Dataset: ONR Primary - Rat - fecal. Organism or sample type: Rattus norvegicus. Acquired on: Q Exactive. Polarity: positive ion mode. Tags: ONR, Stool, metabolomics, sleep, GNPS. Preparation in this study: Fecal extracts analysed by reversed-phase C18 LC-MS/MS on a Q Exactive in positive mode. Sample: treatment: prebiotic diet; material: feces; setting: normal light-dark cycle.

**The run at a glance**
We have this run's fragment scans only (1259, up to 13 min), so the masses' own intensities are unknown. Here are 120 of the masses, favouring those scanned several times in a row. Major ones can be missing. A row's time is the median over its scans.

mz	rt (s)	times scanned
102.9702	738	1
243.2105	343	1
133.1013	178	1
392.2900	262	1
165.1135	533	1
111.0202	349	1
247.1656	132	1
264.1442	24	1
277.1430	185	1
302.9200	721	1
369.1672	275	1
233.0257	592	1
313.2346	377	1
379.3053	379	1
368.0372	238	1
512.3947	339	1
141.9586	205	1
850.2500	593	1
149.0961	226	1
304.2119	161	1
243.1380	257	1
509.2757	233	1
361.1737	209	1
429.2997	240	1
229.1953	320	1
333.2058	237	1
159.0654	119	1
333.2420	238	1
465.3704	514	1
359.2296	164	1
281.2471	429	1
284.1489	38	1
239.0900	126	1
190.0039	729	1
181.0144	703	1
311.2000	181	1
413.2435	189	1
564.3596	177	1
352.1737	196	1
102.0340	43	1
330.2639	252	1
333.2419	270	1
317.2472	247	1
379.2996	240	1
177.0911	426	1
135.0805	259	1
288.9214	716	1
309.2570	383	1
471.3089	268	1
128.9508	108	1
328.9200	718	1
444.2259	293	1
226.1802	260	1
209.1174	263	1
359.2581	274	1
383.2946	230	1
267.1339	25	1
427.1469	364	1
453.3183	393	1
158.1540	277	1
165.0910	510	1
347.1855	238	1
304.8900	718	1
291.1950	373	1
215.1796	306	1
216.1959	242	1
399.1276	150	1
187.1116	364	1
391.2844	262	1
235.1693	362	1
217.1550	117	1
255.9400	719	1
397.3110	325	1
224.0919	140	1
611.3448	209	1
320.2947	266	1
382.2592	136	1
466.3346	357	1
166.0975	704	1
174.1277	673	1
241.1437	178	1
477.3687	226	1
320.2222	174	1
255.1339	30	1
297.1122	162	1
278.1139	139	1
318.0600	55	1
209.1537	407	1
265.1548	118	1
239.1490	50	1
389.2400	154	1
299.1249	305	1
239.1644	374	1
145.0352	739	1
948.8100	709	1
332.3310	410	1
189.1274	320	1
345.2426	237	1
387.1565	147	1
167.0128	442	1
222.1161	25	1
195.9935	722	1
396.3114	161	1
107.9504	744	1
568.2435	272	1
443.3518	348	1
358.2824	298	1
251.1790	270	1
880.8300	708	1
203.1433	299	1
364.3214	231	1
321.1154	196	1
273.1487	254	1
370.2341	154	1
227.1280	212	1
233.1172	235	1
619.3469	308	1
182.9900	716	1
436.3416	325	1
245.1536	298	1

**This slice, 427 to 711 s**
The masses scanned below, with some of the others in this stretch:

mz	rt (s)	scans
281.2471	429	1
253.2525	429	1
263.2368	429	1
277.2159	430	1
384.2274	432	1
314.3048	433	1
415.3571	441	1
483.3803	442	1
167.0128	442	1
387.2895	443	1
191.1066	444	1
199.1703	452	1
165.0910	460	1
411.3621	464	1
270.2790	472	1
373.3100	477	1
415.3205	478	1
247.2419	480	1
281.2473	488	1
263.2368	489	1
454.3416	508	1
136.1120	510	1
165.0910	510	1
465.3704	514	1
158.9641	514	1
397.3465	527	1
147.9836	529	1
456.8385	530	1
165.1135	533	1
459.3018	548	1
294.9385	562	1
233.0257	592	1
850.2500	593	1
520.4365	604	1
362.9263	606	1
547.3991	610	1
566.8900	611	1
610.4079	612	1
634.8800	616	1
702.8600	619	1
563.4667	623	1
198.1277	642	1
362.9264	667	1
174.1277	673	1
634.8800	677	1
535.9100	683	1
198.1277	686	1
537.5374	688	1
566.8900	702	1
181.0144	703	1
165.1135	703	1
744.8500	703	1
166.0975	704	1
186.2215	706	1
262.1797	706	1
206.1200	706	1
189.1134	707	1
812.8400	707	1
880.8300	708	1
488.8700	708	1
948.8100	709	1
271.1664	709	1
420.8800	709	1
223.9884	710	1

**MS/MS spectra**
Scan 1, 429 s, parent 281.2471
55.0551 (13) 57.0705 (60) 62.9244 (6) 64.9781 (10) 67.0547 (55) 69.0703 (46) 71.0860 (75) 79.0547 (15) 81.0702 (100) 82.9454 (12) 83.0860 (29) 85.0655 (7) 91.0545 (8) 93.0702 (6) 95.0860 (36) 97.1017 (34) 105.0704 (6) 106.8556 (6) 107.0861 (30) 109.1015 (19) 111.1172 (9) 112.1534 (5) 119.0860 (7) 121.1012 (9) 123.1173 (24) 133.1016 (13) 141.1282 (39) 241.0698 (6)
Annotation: The ion is C18H33O2+. Likely class: Fatty Acyls.
Peak assignments: 55.0551: C4H7+; 57.0705: C4H9+; 67.0547: C5H7+; 69.0703: C5H9+; 71.0860: C5H11+; 79.0547: C6H7+; 81.0702: C6H9+; 83.0860: C6H11+; 85.0655: C5H9O+; 91.0545: C7H7+; 93.0702: C7H9+; 95.0860: C7H11+; 97.1017: C7H13+; 105.0704: C8H9+; 107.0861: C8H11+; 109.1015: C8H13+; 111.1172: C8H15+; 119.0860: C9H11+; 121.1012: C9H13+; 123.1173: C9H15+; 133.1016: C10H13+; 141.1282: C9H17O+

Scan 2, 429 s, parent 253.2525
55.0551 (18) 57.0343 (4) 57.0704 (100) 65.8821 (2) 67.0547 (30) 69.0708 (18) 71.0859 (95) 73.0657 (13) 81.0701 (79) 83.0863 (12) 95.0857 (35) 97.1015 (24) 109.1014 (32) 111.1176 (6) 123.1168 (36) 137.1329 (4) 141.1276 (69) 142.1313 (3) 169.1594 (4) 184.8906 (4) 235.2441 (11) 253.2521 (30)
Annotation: The ion is C17H33O+. Likely class: Fatty Acyls.
Peak assignments: 55.0551: C4H7+; 57.0704: C4H9+; 67.0547: C5H7+; 69.0708: C5H9+; 71.0859: C5H11+; 73.0657: C4H9O+; 81.0701: C6H9+; 83.0863: C6H11+; 95.0857: C7H11+; 97.1015: C7H13+; 109.1014: C8H13+; 111.1176: C8H15+; 123.1168: C9H15+; 137.1329: C10H17+; 141.1276: C9H17O+; 169.1594: C11H21O+ (loss of C6H12); 253.2521: C17H33O+ (precursor)

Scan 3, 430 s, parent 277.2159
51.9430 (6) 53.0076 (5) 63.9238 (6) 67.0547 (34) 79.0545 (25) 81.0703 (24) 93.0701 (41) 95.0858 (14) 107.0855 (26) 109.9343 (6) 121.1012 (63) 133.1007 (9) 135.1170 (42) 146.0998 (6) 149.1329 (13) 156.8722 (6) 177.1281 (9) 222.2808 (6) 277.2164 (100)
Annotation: The ion is C18H29O2+.
Peak assignments: 67.0547: C5H7+; 79.0545: C6H7+; 81.0703: C6H9+; 93.0701: C7H9+; 95.0858: C7H11+; 107.0855: C8H11+; 121.1012: C9H13+; 133.1007: C10H13+; 135.1170: C10H15+; 149.1329: C11H17+; 177.1281: C12H17O+; 277.2164: C18H29O2+ (precursor)

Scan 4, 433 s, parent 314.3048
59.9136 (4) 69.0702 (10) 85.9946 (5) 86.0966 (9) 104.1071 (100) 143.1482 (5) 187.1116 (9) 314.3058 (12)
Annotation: Ion C19H40NO2+, likely [M+H]+ of C19H39NO2; structure open.
Structure candidates for C19H39NO2 [M+H]+, most likely first: N-[(2R)-1-hydroxy-3-methylbutan-2-yl]tetradecanamide, CCCCCCCCCCCCCC(=O)NC(CO)C(C)C, p=16%; other, p=84%
Peak assignments: 69.0702: C5H9+; 86.0966: C5H12N+; 104.1071: C5H14NO+; 314.3058: C19H40NO2+ (precursor)

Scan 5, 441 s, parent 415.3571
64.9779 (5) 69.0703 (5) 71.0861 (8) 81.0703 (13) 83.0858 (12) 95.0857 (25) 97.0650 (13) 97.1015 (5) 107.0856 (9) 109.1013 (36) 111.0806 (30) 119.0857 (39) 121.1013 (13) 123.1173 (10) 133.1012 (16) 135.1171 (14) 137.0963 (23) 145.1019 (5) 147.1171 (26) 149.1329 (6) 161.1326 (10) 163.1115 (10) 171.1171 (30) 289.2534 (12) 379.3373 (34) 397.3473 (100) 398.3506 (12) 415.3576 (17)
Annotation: Ion C28H47O2+, likely [M+H]+ of C28H46O2; structure open. Likely class: Steroids and steroid derivatives.
Peak assignments: 69.0703: C5H9+; 71.0861: C5H11+; 81.0703: C6H9+; 83.0858: C6H11+; 95.0857: C7H11+; 97.0650: C6H9O+; 97.1015: C7H13+; 107.0856: C8H11+; 109.1013: C8H13+; 111.0806: C7H11O+; 119.0857: C9H11+; 121.1013: C9H13+; 123.1173: C9H15+; 133.1012: C10H13+; 135.1171: C10H15+; 137.0963: C9H13O+; 145.1019: C11H13+; 147.1171: C11H15+; 149.1329: C11H17+; 161.1326: C12H17+; 163.1115: C11H15O+; 171.1171: C13H15+; 289.2534: C20H33O+; 379.3373: C28H43+ (loss of 2 H2O); 397.3473: C28H45O+ (loss of H2O); 415.3576: C28H47O2+ (precursor)

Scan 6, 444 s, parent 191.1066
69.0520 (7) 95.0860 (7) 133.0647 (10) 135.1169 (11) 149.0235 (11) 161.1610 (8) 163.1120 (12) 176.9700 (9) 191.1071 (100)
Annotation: The ion is C12H15O2+.
Peak assignments: 95.0860: C7H11+ (loss of C5H4O2); 133.0647: C9H9O+ (loss of C3H6O); 135.1169: C10H15+ (loss of C2O2); 163.1120: C11H15O+ (loss of CO); 191.1071: C12H15O2+ (precursor)

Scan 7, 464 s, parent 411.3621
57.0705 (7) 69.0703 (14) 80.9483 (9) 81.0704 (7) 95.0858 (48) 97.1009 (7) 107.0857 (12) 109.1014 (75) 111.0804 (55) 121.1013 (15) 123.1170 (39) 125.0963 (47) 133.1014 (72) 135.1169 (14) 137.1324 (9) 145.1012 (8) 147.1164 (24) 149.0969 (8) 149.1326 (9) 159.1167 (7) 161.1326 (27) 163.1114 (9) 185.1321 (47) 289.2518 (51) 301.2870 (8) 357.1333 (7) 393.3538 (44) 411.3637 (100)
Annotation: The ion is C29H47O+.
Peak assignments: 57.0705: C4H9+; 69.0703: C5H9+; 81.0704: C6H9+; 95.0858: C7H11+; 97.1009: C7H13+; 107.0857: C8H11+; 109.1014: C8H13+; 111.0804: C7H11O+; 121.1013: C9H13+; 123.1170: C9H15+; 125.0963: C8H13O+; 133.1014: C10H13+; 135.1169: C10H15+; 137.1324: C10H17+; 145.1012: C11H13+; 147.1164: C11H15+; 149.0969: C10H13O+; 149.1326: C11H17+; 159.1167: C12H15+; 161.1326: C12H17+; 163.1114: C11H15O+; 185.1321: C14H17+; 289.2518: C20H33O+; 393.3538: C29H45+ (loss of H2O); 411.3637: C29H47O+ (precursor)

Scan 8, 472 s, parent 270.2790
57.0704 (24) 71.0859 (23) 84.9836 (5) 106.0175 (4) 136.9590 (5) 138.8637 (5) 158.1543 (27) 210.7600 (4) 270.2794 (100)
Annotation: Ion C17H36NO+, likely [M+H]+ of C17H35NO; structure open.
Structure candidates for C17H35NO [M+H]+, most likely first: N,N-bis(2-ethylhexyl)formamide, CCCCC(CC)CN(C=O)CC(CC)CCCC, p=28%; N,N-dioctylformamide, CCCCCCCCN(C=O)CCCCCCCC, p=6%; N-octylnonanamide, CCCCCCCCNC(=O)CCCCCCCC, p=4%; other, p=62%
Peak assignments: 57.0704: C4H9+; 71.0859: C5H11+; 158.1543: C9H20NO+; 270.2794: C17H36NO+ (precursor)

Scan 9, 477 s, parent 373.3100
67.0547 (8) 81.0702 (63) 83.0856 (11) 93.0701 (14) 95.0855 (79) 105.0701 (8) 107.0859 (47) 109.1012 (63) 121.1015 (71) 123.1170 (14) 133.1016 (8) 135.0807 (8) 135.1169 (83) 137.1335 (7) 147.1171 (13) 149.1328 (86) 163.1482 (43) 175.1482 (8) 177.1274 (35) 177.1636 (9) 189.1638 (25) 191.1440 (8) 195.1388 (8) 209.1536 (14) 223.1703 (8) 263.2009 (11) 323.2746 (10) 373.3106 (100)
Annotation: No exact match. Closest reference: Lithocholic acid, CC(CCC(=O)O)C1CCC2C3CCC4CC(O)CCC4(C)C3CCC12C ([M+H-H2O]+ 359.2945), shifted by +14.0157 (+CH2). Ion formula C25H41O2+. Reads as one more CH2 (methylated form or homolog). The link is tentative.
Peak assignments: 67.0547: C5H7+; 81.0702: C6H9+; 83.0856: C6H11+; 93.0701: C7H9+; 95.0855: C7H11+; 105.0701: C8H9+; 107.0859: C8H11+; 109.1012: C8H13+; 121.1015: C9H13+; 123.1170: C9H15+; 133.1016: C10H13+; 135.0807: C9H11O+; 135.1169: C10H15+; 137.1335: C10H17+; 147.1171: C11H15+; 149.1328: C11H17+; 163.1482: C12H19+; 175.1482: C13H19+; 177.1274: C12H17O+; 177.1636: C13H21+; 189.1638: C14H21+; 191.1440: C13H19O+; 195.1388: C12H19O2+; 209.1536: C13H21O2+; 263.2009: C17H27O2+; 323.2746: C24H35+; 373.3106: C25H41O2+ (precursor)

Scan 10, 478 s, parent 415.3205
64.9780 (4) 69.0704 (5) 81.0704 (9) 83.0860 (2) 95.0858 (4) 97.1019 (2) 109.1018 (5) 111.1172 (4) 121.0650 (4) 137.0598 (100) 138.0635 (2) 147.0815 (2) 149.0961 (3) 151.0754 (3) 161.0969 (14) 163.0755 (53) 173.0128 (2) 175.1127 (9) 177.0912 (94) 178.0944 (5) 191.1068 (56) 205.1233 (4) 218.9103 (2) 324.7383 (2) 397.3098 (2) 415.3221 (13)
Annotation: The ion is C27H43O3+.
Peak assignments: 69.0704: C5H9+; 81.0704: C6H9+; 95.0858: C7H11+; 109.1018: C8H13+; 121.0650: C8H9O+; 137.0598: C8H9O2+; 161.0969: C11H13O+; 163.0755: C10H11O2+; 175.1127: C12H15O+; 177.0912: C11H13O2+; 191.1068: C12H15O2+; 415.3221: C27H43O3+ (precursor)

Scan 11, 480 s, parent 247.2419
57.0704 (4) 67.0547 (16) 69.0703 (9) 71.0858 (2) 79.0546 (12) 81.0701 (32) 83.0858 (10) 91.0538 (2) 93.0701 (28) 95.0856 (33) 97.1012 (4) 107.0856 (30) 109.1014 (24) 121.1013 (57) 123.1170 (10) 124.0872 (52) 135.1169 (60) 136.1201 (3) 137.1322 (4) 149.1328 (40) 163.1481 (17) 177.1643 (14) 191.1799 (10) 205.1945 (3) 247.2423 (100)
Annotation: The ion is C18H31+.
Peak assignments: 57.0704: C4H9+; 67.0547: C5H7+; 69.0703: C5H9+; 79.0546: C6H7+; 81.0701: C6H9+; 83.0858: C6H11+; 93.0701: C7H9+; 95.0856: C7H11+; 97.1012: C7H13+; 107.0856: C8H11+; 109.1014: C8H13+; 121.1013: C9H13+; 123.1170: C9H15+; 135.1169: C10H15+; 137.1322: C10H17+; 149.1328: C11H17+ (loss of C7H14); 163.1481: C12H19+ (loss of C6H12); 177.1643: C13H21+ (loss of C5H10); 191.1799: C14H23+ (loss of C4H8); 205.1945: C15H25+ (loss of C3H6); 247.2423: C18H31+ (precursor)

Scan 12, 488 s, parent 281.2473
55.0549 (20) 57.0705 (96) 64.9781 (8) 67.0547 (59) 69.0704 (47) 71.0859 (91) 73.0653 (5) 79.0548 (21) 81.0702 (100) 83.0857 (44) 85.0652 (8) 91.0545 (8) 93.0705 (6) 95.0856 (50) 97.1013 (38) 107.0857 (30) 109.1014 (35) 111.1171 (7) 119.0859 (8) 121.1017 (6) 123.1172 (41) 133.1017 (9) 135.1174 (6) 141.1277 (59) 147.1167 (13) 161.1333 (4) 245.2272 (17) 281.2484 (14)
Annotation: The ion is C18H33O2+. Likely class: Fatty Acyls.
Peak assignments: 55.0549: C4H7+; 57.0705: C4H9+; 67.0547: C5H7+; 69.0704: C5H9+; 71.0859: C5H11+; 73.0653: C4H9O+; 79.0548: C6H7+; 81.0702: C6H9+; 83.0857: C6H11+; 85.0652: C5H9O+; 91.0545: C7H7+; 93.0705: C7H9+; 95.0856: C7H11+; 97.1013: C7H13+; 107.0857: C8H11+; 109.1014: C8H13+; 111.1171: C8H15+; 119.0859: C9H11+; 121.1017: C9H13+; 123.1172: C9H15+; 133.1017: C10H13+; 135.1174: C10H15+; 141.1277: C9H17O+; 147.1167: C11H15+; 245.2272: C18H29+ (loss of 2 H2O); 281.2484: C18H33O2+ (precursor)

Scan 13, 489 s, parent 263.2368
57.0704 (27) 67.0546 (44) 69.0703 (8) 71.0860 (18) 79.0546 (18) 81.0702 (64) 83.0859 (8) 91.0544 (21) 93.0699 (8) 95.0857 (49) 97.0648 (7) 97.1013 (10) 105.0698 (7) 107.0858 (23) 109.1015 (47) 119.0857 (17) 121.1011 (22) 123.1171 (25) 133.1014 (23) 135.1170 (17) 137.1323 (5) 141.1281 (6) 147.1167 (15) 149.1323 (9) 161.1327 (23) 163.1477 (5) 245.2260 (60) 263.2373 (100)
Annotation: The ion is C18H31O+. Likely class: Fatty Acyls.
Peak assignments: 57.0704: C4H9+; 67.0546: C5H7+; 69.0703: C5H9+; 71.0860: C5H11+; 79.0546: C6H7+; 81.0702: C6H9+; 83.0859: C6H11+; 91.0544: C7H7+; 93.0699: C7H9+; 95.0857: C7H11+; 97.0648: C6H9O+; 97.1013: C7H13+; 105.0698: C8H9+; 107.0858: C8H11+; 109.1015: C8H13+; 119.0857: C9H11+; 121.1011: C9H13+; 123.1171: C9H15+; 133.1014: C10H13+; 135.1170: C10H15+; 137.1323: C10H17+; 141.1281: C9H17O+; 147.1167: C11H15+; 149.1323: C11H17+; 161.1327: C12H17+; 163.1477: C12H19+; 245.2260: C18H29+ (loss of H2O); 263.2373: C18H31O+ (precursor)

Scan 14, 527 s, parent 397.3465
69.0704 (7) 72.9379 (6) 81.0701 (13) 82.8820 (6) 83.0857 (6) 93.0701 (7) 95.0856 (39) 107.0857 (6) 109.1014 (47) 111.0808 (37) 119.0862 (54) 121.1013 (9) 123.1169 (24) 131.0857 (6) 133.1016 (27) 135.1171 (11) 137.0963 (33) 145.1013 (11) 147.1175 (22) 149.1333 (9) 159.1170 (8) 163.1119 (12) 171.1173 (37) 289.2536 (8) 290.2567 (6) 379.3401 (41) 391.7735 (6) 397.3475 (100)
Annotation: The ion is C28H45O+. Likely class: Steroids and steroid derivatives.
Peak assignments: 69.0704: C5H9+; 81.0701: C6H9+; 83.0857: C6H11+; 93.0701: C7H9+; 95.0856: C7H11+; 107.0857: C8H11+; 109.1014: C8H13+; 111.0808: C7H11O+; 119.0862: C9H11+; 121.1013: C9H13+; 123.1169: C9H15+; 131.0857: C10H11+; 133.1016: C10H13+; 135.1171: C10H15+; 137.0963: C9H13O+; 145.1013: C11H13+; 147.1175: C11H15+; 149.1333: C11H17+; 159.1170: C12H15+; 163.1119: C11H15O+; 171.1173: C13H15+; 289.2536: C20H33O+; 397.3475: C28H45O+ (precursor)

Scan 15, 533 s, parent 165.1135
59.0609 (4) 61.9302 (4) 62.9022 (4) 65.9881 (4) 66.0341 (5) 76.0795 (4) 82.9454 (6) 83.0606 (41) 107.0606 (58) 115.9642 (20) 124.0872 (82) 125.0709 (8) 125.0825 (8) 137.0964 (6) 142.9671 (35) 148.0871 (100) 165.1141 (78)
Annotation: The ion is C8H13N4+.
Peak assignments: 59.0609: C2H7N2+; 66.0341: C4H4N+ (loss of C4H9N3); 83.0606: C4H7N2+ (loss of C4H6N2); 107.0606: C6H7N2+ (loss of C2H6N2); 124.0872: C6H10N3+ (loss of C2H3N); 125.0825: C5H9N4+ (loss of C3H4); 148.0871: C8H10N3+ (loss of NH3); 165.1141: C8H13N4+ (precursor)

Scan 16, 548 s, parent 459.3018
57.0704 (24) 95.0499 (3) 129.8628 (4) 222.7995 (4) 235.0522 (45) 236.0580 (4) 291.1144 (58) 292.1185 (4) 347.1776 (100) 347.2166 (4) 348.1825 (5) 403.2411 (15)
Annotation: Ion C28H44O3P+, likely [M+H]+ of C28H43O3P; structure open.
Structure candidates for C28H43O3P [M+H]+, most likely first: bis(2,4-ditert-butylphenyl) hydrogen phosphite, CC(C)(C)c1ccc(OP(O)Oc2ccc(C(C)(C)C)cc2C(C)(C)C)c(C(C)(C)C)c1, p=49%; bis(3,5-ditert-butylphenyl) hydrogen phosphite, CC(C)(C)c1cc(OP(O)Oc2cc(C(C)(C)C)cc(C(C)(C)C)c2)cc(C(C)(C)C)c1, p=3%; bis(3,4-ditert-butylphenyl) hydrogen phosphite, CC(C)(C)c1ccc(OP(O)Oc2ccc(C(C)(C)C)c(C(C)(C)C)c2)cc1C(C)(C)C, p=3%; other, p=45%
Peak assignments: 57.0704: C4H9+; 235.0522: C12H12O3P+; 291.1144: C16H20O3P+; 347.1776: C20H28O3P+; 403.2411: C24H36O3P+ (loss of C4H8)

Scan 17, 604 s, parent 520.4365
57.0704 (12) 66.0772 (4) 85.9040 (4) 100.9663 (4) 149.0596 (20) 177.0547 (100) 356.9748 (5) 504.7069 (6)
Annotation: Ion C32H58NO4+, likely [M+NH4]+ of C32H54O4; structure open.
Peak assignments: 57.0704: C4H9+; 149.0596: C9H9O2+; 177.0547: C10H9O3+

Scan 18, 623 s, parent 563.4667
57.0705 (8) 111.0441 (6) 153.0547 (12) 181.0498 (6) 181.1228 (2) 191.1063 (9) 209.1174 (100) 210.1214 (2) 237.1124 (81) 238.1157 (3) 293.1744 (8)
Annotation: The ion is C35H63O5+.
Peak assignments: 57.0705: C4H9+; 111.0441: C6H7O2+; 153.0547: C8H9O3+; 181.0498: C9H9O4+; 191.1063: C12H15O2+; 209.1174: C12H17O3+; 237.1124: C13H17O4+; 293.1744: C17H25O4+

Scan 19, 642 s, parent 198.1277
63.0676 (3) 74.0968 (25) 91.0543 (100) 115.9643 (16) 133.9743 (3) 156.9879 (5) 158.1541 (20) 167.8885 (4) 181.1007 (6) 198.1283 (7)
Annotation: The ion is C14H16N+. Likely class: Benzene and substituted derivatives.
Peak assignments: 91.0543: C7H7+; 181.1007: C14H13+ (loss of NH3); 198.1283: C14H16N+ (precursor)

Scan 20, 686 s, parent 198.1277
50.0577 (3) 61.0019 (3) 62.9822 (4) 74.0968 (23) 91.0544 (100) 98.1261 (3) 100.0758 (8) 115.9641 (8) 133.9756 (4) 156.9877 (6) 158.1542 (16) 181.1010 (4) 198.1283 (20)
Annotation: The ion is C14H16N+. Likely class: Benzene and substituted derivatives.
Peak assignments: 91.0544: C7H7+; 198.1283: C14H16N+ (precursor)

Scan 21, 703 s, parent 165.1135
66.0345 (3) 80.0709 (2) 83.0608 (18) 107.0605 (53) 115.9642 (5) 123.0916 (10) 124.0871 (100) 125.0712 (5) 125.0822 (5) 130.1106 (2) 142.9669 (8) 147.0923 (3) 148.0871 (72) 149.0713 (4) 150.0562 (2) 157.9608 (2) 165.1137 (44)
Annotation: The ion is C8H13N4+.
Peak assignments: 83.0608: C4H7N2+ (loss of C4H6N2); 107.0605: C6H7N2+ (loss of C2H6N2); 123.0916: C7H11N2+ (loss of CH2N2); 124.0871: C6H10N3+ (loss of C2H3N); 125.0822: C5H9N4+ (loss of C3H4); 148.0871: C8H10N3+ (loss of NH3); 165.1137: C8H13N4+ (precursor)

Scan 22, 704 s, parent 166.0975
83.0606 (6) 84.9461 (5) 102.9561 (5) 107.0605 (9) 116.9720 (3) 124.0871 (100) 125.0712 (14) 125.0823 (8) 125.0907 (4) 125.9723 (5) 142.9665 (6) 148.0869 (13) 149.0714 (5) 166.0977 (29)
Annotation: Ion C8H12N3O+, likely [M+H]+ of C8H11N3O; structure open.
Structure candidates for C8H11N3O [M+H]+, most likely first: N-(2,5-dimethylpyrimidin-4-yl)acetamide, CC(=O)Nc1nc(C)ncc1C (in silico), p=9%; CC(=O)Nc1cnc(C)nc1C (in silico), p=4%; CC(=O)Nc1nc(C)cnc1C (in silico), p=4%; other, p=83%
Peak assignments: 83.0606: C4H7N2+ (loss of C4H5NO); 107.0605: C6H7N2+ (loss of C2H5NO); 124.0871: C6H10N3+ (loss of C2H2O); 125.0712: C6H9N2O+ (loss of C2H3N); 148.0869: C8H10N3+ (loss of H2O); 149.0714: C8H9N2O+ (loss of NH3); 166.0977: C8H12N3O+ (precursor)

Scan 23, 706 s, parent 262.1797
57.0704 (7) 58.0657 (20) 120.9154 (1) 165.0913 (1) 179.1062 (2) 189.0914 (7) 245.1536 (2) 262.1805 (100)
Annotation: The ion is C16H24NO2+.
Peak assignments: 57.0704: C4H9+; 58.0657: C3H8N+; 165.0913: C10H13O2+ (loss of C6H11N); 179.1062: C11H15O2+ (loss of C5H9N); 189.0914: C12H13O2+ (loss of C4H11N); 245.1536: C16H21O2+ (loss of NH3); 262.1805: C16H24NO2+ (precursor)

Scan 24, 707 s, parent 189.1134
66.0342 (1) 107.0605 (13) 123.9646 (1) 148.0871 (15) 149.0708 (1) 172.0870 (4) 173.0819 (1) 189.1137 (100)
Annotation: The ion is C10H13N4+.
Peak assignments: 66.0342: C4H4N+; 107.0605: C6H7N2+ (loss of C4H6N2); 148.0871: C8H10N3+ (loss of C2H3N); 172.0870: C10H10N3+ (loss of NH3); 173.0819: C9H9N4+ (loss of CH4); 189.1137: C10H13N4+ (precursor)

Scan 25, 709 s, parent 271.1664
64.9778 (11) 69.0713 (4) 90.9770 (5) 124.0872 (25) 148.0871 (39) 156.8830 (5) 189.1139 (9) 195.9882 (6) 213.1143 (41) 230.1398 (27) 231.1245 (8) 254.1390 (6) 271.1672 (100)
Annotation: The ion is C14H19N6+. This ion alone may not settle the call.
Peak assignments: 124.0872: C6H10N3+; 148.0871: C8H10N3+; 189.1139: C10H13N4+ (loss of C4H6N2); 213.1143: C12H13N4+ (loss of C2H6N2); 230.1398: C12H16N5+ (loss of C2H3N); 271.1672: C14H19N6+ (precursor)

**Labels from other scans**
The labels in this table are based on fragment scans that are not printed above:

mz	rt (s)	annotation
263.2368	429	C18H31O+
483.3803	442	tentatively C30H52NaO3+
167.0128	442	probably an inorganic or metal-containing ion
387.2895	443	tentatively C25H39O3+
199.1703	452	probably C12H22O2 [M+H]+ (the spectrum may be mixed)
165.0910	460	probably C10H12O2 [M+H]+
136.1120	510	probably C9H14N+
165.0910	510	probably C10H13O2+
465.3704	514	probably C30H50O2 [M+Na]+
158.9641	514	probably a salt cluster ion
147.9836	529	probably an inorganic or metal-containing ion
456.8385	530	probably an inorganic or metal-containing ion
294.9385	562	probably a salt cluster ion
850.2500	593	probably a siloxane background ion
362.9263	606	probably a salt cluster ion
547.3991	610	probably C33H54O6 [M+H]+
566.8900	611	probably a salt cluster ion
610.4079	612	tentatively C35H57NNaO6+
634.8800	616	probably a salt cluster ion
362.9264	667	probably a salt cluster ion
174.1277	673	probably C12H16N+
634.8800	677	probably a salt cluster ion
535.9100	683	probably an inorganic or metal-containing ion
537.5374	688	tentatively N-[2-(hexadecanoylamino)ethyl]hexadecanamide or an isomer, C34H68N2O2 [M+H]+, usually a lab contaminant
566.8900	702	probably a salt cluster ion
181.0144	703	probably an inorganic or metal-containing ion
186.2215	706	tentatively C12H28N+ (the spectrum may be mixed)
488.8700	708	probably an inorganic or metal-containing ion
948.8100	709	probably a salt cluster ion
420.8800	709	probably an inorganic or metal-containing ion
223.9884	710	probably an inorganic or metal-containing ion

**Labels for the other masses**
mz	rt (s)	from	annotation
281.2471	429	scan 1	C18H33O2+
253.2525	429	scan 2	C17H33O+
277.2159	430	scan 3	C18H29O2+
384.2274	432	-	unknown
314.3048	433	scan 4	probably C19H39NO2 [M+H]+
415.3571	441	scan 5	probably C28H46O2 [M+H]+
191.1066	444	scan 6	C12H15O2+
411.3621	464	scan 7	C29H47O+
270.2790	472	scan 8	probably C17H35NO [M+H]+
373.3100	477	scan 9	C25H41O2+
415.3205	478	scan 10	C27H43O3+
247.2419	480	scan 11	C18H31+
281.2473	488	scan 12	C18H33O2+
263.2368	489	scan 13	C18H31O+
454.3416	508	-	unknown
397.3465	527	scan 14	C28H45O+
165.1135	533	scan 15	C8H13N4+
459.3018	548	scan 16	probably C28H43O3P [M+H]+
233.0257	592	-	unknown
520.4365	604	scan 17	probably C32H54O4 [M+NH4]+
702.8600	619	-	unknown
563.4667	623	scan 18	C35H63O5+
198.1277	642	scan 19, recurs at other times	C14H16N+ (perhaps background, or a peak's tail)
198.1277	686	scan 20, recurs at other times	C14H16N+ (perhaps background, or a peak's tail)
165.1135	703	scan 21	C8H13N4+
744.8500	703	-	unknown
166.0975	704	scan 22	probably C8H11N3O [M+H]+
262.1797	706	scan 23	C16H24NO2+
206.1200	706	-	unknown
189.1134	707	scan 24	C10H13N4+
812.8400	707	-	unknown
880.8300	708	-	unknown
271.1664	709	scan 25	probably C14H19N6+